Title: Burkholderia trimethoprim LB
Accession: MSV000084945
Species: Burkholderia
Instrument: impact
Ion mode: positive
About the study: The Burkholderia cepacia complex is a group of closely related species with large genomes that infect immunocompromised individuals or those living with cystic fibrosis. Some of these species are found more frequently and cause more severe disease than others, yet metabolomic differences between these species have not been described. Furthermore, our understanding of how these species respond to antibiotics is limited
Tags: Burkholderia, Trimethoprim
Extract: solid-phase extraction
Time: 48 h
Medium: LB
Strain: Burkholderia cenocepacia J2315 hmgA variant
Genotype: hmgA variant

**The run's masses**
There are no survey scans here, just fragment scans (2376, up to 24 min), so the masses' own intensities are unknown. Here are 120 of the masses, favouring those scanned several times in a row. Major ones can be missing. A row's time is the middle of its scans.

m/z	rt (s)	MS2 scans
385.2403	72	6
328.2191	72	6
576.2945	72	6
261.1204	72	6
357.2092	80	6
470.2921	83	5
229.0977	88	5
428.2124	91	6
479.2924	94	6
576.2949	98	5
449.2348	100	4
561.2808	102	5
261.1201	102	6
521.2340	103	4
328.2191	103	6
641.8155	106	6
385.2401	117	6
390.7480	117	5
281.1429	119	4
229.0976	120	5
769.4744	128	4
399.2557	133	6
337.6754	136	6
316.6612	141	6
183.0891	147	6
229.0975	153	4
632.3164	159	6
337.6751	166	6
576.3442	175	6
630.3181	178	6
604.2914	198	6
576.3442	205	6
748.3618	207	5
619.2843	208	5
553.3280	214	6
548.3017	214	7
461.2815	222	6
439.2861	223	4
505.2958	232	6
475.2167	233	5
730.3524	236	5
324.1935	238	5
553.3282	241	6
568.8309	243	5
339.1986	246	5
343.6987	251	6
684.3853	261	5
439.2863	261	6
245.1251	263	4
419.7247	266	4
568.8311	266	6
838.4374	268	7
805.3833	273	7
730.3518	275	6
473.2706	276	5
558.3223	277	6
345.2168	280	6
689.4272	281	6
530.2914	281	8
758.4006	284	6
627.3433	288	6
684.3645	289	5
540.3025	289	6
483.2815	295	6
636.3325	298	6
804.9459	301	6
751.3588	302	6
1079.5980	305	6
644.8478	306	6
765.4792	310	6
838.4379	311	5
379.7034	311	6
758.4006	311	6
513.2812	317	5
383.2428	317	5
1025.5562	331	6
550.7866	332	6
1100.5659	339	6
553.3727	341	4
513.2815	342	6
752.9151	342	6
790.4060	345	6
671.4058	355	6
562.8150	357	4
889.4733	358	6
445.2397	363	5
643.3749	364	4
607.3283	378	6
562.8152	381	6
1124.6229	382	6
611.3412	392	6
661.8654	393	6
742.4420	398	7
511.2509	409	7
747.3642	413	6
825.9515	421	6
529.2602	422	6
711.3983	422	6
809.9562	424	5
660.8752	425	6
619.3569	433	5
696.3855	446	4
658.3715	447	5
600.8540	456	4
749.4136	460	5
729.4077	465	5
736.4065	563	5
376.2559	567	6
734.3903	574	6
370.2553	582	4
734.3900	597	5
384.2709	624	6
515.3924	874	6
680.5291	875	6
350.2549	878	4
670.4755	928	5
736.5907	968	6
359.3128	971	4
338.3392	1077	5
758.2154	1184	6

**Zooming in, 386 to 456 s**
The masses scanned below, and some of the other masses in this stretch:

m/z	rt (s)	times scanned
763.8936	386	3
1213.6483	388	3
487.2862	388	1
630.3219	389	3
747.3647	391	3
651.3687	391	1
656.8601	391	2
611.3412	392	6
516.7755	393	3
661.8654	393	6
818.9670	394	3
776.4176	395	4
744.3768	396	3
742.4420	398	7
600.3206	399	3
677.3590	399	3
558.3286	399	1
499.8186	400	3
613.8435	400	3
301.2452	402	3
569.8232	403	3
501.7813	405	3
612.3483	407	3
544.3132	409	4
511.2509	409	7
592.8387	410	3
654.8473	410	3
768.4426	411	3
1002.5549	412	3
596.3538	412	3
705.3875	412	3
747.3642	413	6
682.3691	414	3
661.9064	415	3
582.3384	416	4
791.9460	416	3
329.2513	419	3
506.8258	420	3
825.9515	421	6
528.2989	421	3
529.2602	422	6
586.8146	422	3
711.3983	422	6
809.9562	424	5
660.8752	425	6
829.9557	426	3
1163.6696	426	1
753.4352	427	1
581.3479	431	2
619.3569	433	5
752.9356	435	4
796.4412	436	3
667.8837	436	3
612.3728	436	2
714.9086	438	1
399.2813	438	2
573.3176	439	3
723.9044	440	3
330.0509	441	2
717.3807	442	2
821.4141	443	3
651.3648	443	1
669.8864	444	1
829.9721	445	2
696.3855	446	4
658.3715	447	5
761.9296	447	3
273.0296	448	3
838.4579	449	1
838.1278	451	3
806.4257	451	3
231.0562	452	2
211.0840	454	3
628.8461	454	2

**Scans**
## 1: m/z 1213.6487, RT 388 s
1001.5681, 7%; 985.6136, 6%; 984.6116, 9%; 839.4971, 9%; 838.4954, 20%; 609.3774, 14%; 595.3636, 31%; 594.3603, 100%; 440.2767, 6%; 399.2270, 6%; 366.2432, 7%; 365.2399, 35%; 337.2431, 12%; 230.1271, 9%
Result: Tentative composition C61H89N12O14+. A better scan would help confirm this.

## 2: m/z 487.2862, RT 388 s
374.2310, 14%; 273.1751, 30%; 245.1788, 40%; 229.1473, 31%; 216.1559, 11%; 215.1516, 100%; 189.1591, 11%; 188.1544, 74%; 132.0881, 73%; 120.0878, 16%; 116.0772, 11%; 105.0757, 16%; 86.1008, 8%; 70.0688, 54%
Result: Tentative composition C26H39N4O5+. A better scan would help confirm this. Estimated probability 0.65.
Assigned peaks:
- 374.2310: C22H32NO4+ (loss of C4H7N3O)

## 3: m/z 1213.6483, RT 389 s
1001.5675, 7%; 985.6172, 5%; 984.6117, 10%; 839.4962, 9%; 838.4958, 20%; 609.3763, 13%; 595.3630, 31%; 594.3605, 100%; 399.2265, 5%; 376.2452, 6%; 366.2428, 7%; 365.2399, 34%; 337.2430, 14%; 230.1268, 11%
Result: Tentative composition C61H89N12O14+. A better scan would help confirm this.

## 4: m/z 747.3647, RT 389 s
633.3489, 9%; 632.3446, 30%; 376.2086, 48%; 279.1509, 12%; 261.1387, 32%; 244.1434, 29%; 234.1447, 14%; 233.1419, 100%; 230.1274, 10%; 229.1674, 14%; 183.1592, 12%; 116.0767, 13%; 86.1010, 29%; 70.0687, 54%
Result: C39H51N6O9+; most likely C39H50N6O9 as [M+H]+. No structure assigned. A better scan would help confirm this. Estimated probability 0.74.
Assigned peaks:
- 230.1274: C13H16N3O+
- 244.1434: C14H18N3O+
- 261.1387: C18H17N2+
- 279.1509: C18H19N2O+
- 632.3446: C35H46N5O6+ (loss of C4H5NO3)
Possible structures for C39H50N6O9 [M+H]+ (probability):
- CC(C)CC(NC(=O)C(Cc1ccccc1)NC(=O)C1CCC(=O)N1)C(=O)N1CCCC1C(=O)NC(Cc1ccc(O)cc1)C(=O)N1CCCC1C(=O)O (in silico) (0.11)
- something else (0.89)

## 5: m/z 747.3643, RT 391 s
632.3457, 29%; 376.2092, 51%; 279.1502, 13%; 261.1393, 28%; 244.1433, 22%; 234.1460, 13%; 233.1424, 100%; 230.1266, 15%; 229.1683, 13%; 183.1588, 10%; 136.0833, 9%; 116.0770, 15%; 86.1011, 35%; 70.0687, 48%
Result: Tentative composition C39H51N6O9+. A better scan would help confirm this. Estimated probability 0.53.
Assigned peaks:
- 244.1433: C14H18N3O+
- 261.1393: C18H17N2+
- 279.1502: C18H19N2O+
- 632.3457: C35H46N5O6+ (loss of C4H5NO3)

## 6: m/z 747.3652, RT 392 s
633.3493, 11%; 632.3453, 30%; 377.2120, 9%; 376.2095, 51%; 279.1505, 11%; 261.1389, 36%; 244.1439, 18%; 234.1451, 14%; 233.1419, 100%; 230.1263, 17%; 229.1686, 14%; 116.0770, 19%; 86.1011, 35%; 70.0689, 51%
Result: Tentative composition C39H51N6O9+. A better scan would help confirm this. Estimated probability 0.57.
Assigned peaks:
- 244.1439: C14H18N3O+
- 261.1389: C18H17N2+
- 279.1505: C18H19N2O+
- 632.3453: C35H46N5O6+ (loss of C4H5NO3)

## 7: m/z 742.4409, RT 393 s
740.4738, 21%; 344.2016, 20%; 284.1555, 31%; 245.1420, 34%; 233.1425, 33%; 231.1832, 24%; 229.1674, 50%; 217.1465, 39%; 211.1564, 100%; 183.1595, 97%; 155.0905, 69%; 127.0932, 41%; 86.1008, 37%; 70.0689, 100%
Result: Tentative composition C39H60N5O9+. A better scan would help confirm this. Estimated probability 0.73.
Assigned peaks:
- 284.1555: C8H22N5O6+

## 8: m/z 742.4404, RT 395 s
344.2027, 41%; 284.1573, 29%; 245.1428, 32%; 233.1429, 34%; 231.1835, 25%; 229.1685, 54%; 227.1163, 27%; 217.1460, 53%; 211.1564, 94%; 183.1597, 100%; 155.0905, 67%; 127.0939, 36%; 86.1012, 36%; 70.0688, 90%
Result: Tentative composition C39H60N5O9+. A better scan would help confirm this. Estimated probability 0.73.
Assigned peaks:
- 231.1835: C15H23N2+
- 284.1573: C8H22N5O6+

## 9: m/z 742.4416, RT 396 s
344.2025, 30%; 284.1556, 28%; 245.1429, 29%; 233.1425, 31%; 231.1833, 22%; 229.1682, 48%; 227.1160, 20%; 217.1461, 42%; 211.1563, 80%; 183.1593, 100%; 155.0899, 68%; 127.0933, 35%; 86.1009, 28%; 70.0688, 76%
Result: Tentative composition C38H60N7O8+. A better scan would help confirm this. Estimated probability 0.58.
Assigned peaks:
- 284.1556: C8H22N5O6+
Possible structures for C38H59N7O8 [M+H]+ (probability):
- CCC(C)C(NC(=O)C(NC(=O)C1CCCN1C(=O)C(Cc1ccccc1)NC(=O)C1CCCN1C(=O)CN)C(C)CC)C(=O)NC(C(=O)O)C(C)C (0.14)
- CCC(C)C(NC(=O)C1CCCN1C(=O)C(Cc1ccccc1)NC(=O)C1CCCN1C(=O)CN)C(=O)NC(CC(C)C)C(=O)NC(C(=O)O)C(C)C (0.05)
- something else (0.81)

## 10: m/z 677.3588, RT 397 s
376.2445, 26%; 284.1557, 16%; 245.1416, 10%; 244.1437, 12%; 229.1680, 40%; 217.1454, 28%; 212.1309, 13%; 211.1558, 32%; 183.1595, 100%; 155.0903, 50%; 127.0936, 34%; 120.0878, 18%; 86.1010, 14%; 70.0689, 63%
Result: Tentative composition C36H49N6O7+. A better scan would help confirm this. Estimated probability 0.70.
Assigned peaks:
- 211.1558: C10H19N4O+
- 217.1454: C12H17N4+
- 244.1437: C14H18N3O+
- 284.1557: C8H22N5O6+
Possible structures for C36H48N6O7 [M+H]+ (probability):
- CC(C)CC(NC(=O)C1CCCN1C(=O)C(Cc1ccccc1)NC(=O)C1CCCN1C(=O)CN)C(=O)NC(Cc1ccccc1)C(=O)O (in silico) (0.07)
- CCC(C)C(NC(=O)C1CCCN1C(=O)C(Cc1ccccc1)NC(=O)C1CCCN1C(=O)CN)C(=O)NC(Cc1ccccc1)C(=O)O (in silico) (0.03)
- something else (0.90)

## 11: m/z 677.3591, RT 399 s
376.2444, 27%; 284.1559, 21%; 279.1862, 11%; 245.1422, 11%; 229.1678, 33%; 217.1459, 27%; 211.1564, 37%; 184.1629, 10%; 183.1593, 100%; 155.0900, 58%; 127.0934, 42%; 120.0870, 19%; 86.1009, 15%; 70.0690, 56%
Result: C36H49N6O7+; most likely C36H48N6O7 as [M+H]+. No structure assigned. Estimated probability 0.78. Likely class: Polypeptides. A better scan would help confirm this.
Assigned peaks:
- 279.1862: C19H23N2+
- 284.1559: C8H22N5O6+
Possible structures for C36H48N6O7 [M+H]+ (probability):
- CC(C)CC(NC(=O)C1CCCN1C(=O)C(Cc1ccccc1)NC(=O)C1CCCN1C(=O)CN)C(=O)NC(Cc1ccccc1)C(=O)O (in silico) (0.08)
- CCC(C)C(NC(=O)C1CCCN1C(=O)C(Cc1ccccc1)NC(=O)C1CCCN1C(=O)CN)C(=O)NC(Cc1ccccc1)C(=O)O (in silico) (0.03)
- something else (0.89)

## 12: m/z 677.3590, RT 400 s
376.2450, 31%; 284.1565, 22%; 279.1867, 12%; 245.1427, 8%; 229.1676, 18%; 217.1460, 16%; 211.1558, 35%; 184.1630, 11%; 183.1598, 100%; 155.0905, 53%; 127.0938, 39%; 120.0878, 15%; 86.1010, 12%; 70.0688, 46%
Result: C36H49N6O7+; most likely C36H48N6O7 as [M+H]+. No structure assigned. Estimated probability 0.78. Likely class: Polypeptides. A better scan would help confirm this.
Assigned peaks:
- 211.1558: C10H19N4O+
- 279.1867: C19H23N2+
- 284.1565: C8H22N5O6+
Possible structures for C36H48N6O7 [M+H]+ (probability):
- CC(C)CC(NC(=O)C1CCCN1C(=O)C(Cc1ccccc1)NC(=O)C1CCCN1C(=O)CN)C(=O)NC(Cc1ccccc1)C(=O)O (in silico) (0.08)
- CCC(C)C(NC(=O)C1CCCN1C(=O)C(Cc1ccccc1)NC(=O)C1CCCN1C(=O)CN)C(=O)NC(Cc1ccccc1)C(=O)O (in silico) (0.03)
- something else (0.89)

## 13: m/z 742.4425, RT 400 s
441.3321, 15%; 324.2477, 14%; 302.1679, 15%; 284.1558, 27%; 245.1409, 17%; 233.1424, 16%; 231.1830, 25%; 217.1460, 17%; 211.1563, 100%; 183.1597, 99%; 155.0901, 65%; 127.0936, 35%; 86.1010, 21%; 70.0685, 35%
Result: Tentative composition C38H60N7O8+. A better scan would help confirm this. Estimated probability 0.53.
Assigned peaks:
- 284.1558: C8H22N5O6+
Possible structures for C38H59N7O8 [M+H]+ (probability):
- CCC(C)C(NC(=O)C(NC(=O)C1CCCN1C(=O)C(Cc1ccccc1)NC(=O)C1CCCN1C(=O)CN)C(C)CC)C(=O)NC(C(=O)O)C(C)C (0.12)
- CCC(C)C(NC(=O)C1CCCN1C(=O)C(Cc1ccccc1)NC(=O)C1CCCN1C(=O)CN)C(=O)NC(CC(C)C)C(=O)NC(C(=O)O)C(C)C (0.04)
- something else (0.84)

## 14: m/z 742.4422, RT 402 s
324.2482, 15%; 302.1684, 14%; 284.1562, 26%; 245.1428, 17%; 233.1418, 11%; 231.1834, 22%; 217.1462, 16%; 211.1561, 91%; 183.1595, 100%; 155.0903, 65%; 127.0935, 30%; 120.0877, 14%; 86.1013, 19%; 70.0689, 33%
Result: Tentative composition C38H60N7O8+. A better scan would help confirm this. Estimated probability 0.59.
Assigned peaks:
- 211.1561: C10H19N4O+
- 231.1834: C15H23N2+
- 284.1562: C8H22N5O6+
Possible structures for C38H59N7O8 [M+H]+ (probability):
- CCC(C)C(NC(=O)C(NC(=O)C1CCCN1C(=O)C(Cc1ccccc1)NC(=O)C1CCCN1C(=O)CN)C(C)CC)C(=O)NC(C(=O)O)C(C)C (0.14)
- CCC(C)C(NC(=O)C1CCCN1C(=O)C(Cc1ccccc1)NC(=O)C1CCCN1C(=O)CN)C(=O)NC(CC(C)C)C(=O)NC(C(=O)O)C(C)C (0.05)
- something else (0.81)

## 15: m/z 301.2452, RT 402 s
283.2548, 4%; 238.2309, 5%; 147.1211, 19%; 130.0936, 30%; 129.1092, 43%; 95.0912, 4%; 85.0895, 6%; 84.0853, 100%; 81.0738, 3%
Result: Tentative composition C16H33N2O3+. A better scan would help confirm this. Some main peaks are unassigned, so the spectrum may be mixed.

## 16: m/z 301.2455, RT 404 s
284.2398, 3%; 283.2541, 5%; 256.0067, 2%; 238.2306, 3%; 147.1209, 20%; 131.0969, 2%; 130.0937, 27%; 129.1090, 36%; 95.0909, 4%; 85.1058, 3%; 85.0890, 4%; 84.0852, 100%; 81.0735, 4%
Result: Tentative composition C16H33N2O3+. A better scan would help confirm this. Some main peaks are unassigned, so the spectrum may be mixed.

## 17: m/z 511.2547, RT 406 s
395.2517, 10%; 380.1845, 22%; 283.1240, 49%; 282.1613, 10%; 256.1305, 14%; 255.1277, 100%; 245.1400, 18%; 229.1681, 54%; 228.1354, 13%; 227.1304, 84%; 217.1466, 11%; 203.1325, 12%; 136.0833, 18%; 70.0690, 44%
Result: C27H35N4O6+; most likely C27H34N4O6 as [M+H]+. No structure assigned. A better scan would help confirm this. Estimated probability 0.90.
Assigned peaks:
- 255.1277: C7H19N4O6+

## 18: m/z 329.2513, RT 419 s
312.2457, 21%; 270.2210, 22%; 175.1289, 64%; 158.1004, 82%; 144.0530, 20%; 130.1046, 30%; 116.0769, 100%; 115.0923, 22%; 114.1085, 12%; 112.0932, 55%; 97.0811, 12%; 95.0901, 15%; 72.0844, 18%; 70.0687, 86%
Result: Tentative composition C16H33N4O3+. A better scan would help confirm this.

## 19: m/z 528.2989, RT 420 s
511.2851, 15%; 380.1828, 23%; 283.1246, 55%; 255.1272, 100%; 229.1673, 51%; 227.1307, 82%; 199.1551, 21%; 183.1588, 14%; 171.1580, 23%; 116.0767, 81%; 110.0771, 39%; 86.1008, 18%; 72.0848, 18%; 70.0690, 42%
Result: Tentative composition C27H46NO7S+. This spectrum alone may not be enough to confirm it. Estimated probability 0.57.
Assigned peaks:
- 255.1272: C10H23O5S+

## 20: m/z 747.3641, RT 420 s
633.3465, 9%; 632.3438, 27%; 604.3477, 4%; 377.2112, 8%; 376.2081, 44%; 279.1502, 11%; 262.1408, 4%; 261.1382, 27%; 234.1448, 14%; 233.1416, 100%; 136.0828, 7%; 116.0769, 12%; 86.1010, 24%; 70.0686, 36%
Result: C39H51N6O9+; most likely C39H50N6O9 as [M+H]+. No structure assigned. A better scan would help confirm this. Estimated probability 0.72.
Assigned peaks:
- 261.1382: C18H17N2+
- 279.1502: C18H19N2O+
- 632.3438: C35H46N5O6+ (loss of C4H5NO3)
Possible structures for C39H50N6O9 [M+H]+ (probability):
- CC(C)CC(NC(=O)C(Cc1ccccc1)NC(=O)C1CCC(=O)N1)C(=O)N1CCCC1C(=O)NC(Cc1ccc(O)cc1)C(=O)N1CCCC1C(=O)O (in silico) (0.11)
- something else (0.89)

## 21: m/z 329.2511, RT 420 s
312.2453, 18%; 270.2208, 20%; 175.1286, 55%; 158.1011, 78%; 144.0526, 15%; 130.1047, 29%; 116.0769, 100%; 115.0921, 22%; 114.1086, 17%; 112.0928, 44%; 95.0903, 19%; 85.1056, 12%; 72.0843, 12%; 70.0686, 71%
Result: Tentative composition C16H33N4O3+. A better scan would help confirm this.

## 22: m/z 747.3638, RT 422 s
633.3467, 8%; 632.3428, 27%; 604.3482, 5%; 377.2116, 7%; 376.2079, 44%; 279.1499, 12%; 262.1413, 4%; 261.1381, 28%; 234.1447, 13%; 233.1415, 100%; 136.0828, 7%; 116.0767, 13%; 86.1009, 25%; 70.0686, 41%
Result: Tentative composition C39H51N6O9+. A better scan would help confirm this. Estimated probability 0.55.
Assigned peaks:
- 261.1381: C18H17N2+
- 279.1499: C18H19N2O+
- 632.3428: C35H46N5O6+ (loss of C4H5NO3)

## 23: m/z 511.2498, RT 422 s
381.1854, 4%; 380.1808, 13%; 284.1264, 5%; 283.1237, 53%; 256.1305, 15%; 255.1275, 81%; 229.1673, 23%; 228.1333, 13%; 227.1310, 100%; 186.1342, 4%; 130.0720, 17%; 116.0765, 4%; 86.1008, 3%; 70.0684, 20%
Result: C27H35N4O6+; most likely C27H34N4O6 as [M+H]+. No structure assigned. A better scan would help confirm this. Estimated probability 0.78.
Assigned peaks:
- 255.1275: C7H19N4O6+
- 380.1808: C18H26N3O6+ (loss of C9H9N)

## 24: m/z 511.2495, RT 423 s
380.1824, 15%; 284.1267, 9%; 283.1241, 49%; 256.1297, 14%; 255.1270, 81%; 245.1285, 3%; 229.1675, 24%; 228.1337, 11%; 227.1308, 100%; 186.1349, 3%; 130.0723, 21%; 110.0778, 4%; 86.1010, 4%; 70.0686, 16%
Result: C27H35N4O6+; most likely C27H34N4O6 as [M+H]+. No structure assigned. A better scan would help confirm this. Estimated probability 0.75.

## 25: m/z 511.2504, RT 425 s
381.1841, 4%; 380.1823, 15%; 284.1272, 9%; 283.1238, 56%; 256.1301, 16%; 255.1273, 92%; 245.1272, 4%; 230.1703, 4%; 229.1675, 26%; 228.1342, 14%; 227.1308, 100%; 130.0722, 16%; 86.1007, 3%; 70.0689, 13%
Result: Tentative composition C27H35N4O6+. A better scan would help confirm this. Estimated probability 0.72.
Assigned peaks:
- 255.1273: C7H19N4O6+

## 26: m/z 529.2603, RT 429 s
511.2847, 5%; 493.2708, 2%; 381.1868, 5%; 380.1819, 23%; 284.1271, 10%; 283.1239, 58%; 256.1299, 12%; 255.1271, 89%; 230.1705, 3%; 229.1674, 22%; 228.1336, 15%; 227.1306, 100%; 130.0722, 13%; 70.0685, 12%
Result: Tentative composition C27H37N4O7+. This ion alone may not settle the call. Estimated probability 0.53.

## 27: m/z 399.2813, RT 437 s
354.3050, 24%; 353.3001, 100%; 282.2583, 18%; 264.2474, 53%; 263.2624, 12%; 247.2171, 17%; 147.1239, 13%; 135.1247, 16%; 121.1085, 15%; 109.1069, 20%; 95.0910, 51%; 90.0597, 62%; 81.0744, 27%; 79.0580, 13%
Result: Tentative composition C21H39N2O5+. A better scan would help confirm this.

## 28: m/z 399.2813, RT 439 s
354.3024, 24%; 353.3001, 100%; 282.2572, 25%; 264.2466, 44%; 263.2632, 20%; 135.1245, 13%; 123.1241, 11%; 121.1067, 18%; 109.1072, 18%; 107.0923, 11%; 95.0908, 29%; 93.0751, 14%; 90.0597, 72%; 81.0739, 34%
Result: Tentative composition C21H39N2O5+. A better scan would help confirm this.

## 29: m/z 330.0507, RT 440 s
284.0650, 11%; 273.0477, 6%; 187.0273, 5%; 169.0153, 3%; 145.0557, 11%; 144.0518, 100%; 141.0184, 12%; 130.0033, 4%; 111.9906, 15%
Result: Tentative composition C15H12N3O4S+. A better scan would help confirm this.

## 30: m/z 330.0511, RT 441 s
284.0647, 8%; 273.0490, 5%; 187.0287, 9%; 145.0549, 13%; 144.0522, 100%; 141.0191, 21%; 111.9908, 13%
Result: Tentative composition C15H12N3O4S+. A better scan would help confirm this.

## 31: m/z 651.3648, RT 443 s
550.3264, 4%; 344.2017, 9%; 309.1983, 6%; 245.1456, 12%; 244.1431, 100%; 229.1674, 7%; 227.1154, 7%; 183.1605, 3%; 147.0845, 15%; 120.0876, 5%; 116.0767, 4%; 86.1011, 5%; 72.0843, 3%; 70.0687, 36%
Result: Tentative composition C31H51N6O9+. A better scan would help confirm this. Estimated probability 0.73.
Assigned peaks:
- 244.1431: C14H18N3O+
- 309.1983: C20H25N2O+

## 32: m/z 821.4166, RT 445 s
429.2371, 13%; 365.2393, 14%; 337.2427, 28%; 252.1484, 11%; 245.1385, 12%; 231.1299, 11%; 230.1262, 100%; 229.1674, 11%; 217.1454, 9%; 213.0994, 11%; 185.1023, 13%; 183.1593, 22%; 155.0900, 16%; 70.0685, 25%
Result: C41H57N8O10+; most likely C41H56N8O10 as [M+H]+. No structure assigned. A better scan would help confirm this. Estimated probability 0.80.
Assigned peaks:
- 185.1023: C7H13N4O2+
- 217.1454: C12H17N4+
- 252.1484: C16H18N3+

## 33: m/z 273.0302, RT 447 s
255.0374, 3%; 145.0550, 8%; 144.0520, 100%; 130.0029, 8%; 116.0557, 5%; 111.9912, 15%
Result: Tentative composition C13H9N2O3S+. A better scan would help confirm this.

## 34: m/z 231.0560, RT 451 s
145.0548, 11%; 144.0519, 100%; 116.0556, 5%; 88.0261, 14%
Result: The ion is C12H11N2OS+. A better scan would help confirm this. Some main peaks are unassigned, so the spectrum may be mixed.

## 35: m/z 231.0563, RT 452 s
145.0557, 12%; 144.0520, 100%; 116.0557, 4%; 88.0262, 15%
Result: Tentative composition C12H11N2OS+. A better scan would help confirm this. Some main peaks are unassigned, so the spectrum may be mixed.

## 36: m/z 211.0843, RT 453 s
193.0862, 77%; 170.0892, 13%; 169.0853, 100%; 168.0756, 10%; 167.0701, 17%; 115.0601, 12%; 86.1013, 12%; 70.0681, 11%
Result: Tentative composition C13H11N2O+. A better scan would help confirm this.

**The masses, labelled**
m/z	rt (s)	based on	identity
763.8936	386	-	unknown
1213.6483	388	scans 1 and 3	tentatively C61H89N12O14+
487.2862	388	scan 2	tentatively C26H39N4O5+
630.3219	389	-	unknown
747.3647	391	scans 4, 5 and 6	probably C39H50N6O9 [M+H]+
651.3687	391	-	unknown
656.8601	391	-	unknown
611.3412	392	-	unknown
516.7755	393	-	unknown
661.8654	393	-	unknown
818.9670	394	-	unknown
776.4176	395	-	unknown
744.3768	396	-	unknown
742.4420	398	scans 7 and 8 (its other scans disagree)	tentatively C39H60N5O9+
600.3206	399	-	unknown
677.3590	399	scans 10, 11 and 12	probably C36H48N6O7 [M+H]+
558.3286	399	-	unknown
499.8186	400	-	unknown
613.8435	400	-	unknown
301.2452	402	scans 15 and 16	tentatively C16H33N2O3+ (the spectrum may be mixed)
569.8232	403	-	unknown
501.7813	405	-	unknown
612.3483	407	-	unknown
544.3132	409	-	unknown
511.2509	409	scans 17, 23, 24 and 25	probably C27H34N4O6 [M+H]+
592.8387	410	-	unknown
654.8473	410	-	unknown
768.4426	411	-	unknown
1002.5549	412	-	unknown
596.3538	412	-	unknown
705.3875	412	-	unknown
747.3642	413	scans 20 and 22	probably C39H50N6O9 [M+H]+
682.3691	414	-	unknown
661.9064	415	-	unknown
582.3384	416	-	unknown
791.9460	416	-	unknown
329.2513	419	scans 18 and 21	tentatively C16H33N4O3+
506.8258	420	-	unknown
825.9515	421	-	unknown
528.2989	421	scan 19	tentatively C27H46NO7S+
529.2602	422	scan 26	tentatively C27H37N4O7+
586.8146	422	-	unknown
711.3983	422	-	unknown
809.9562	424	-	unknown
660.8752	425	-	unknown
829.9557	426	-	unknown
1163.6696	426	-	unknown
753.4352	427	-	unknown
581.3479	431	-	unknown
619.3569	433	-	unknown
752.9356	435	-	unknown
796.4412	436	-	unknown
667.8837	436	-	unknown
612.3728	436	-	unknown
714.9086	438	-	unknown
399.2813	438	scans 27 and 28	tentatively C21H39N2O5+
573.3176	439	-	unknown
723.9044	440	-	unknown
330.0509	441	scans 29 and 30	tentatively C15H12N3O4S+
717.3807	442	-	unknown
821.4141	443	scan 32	probably C41H56N8O10 [M+H]+
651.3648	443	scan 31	tentatively C31H51N6O9+
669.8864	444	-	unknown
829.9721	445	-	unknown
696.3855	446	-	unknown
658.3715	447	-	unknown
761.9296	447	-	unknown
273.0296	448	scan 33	tentatively C13H9N2O3S+
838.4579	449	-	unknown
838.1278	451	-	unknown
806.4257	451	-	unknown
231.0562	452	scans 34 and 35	probably C12H11N2OS+ (the spectrum may be mixed)
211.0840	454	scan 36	tentatively C13H11N2O+
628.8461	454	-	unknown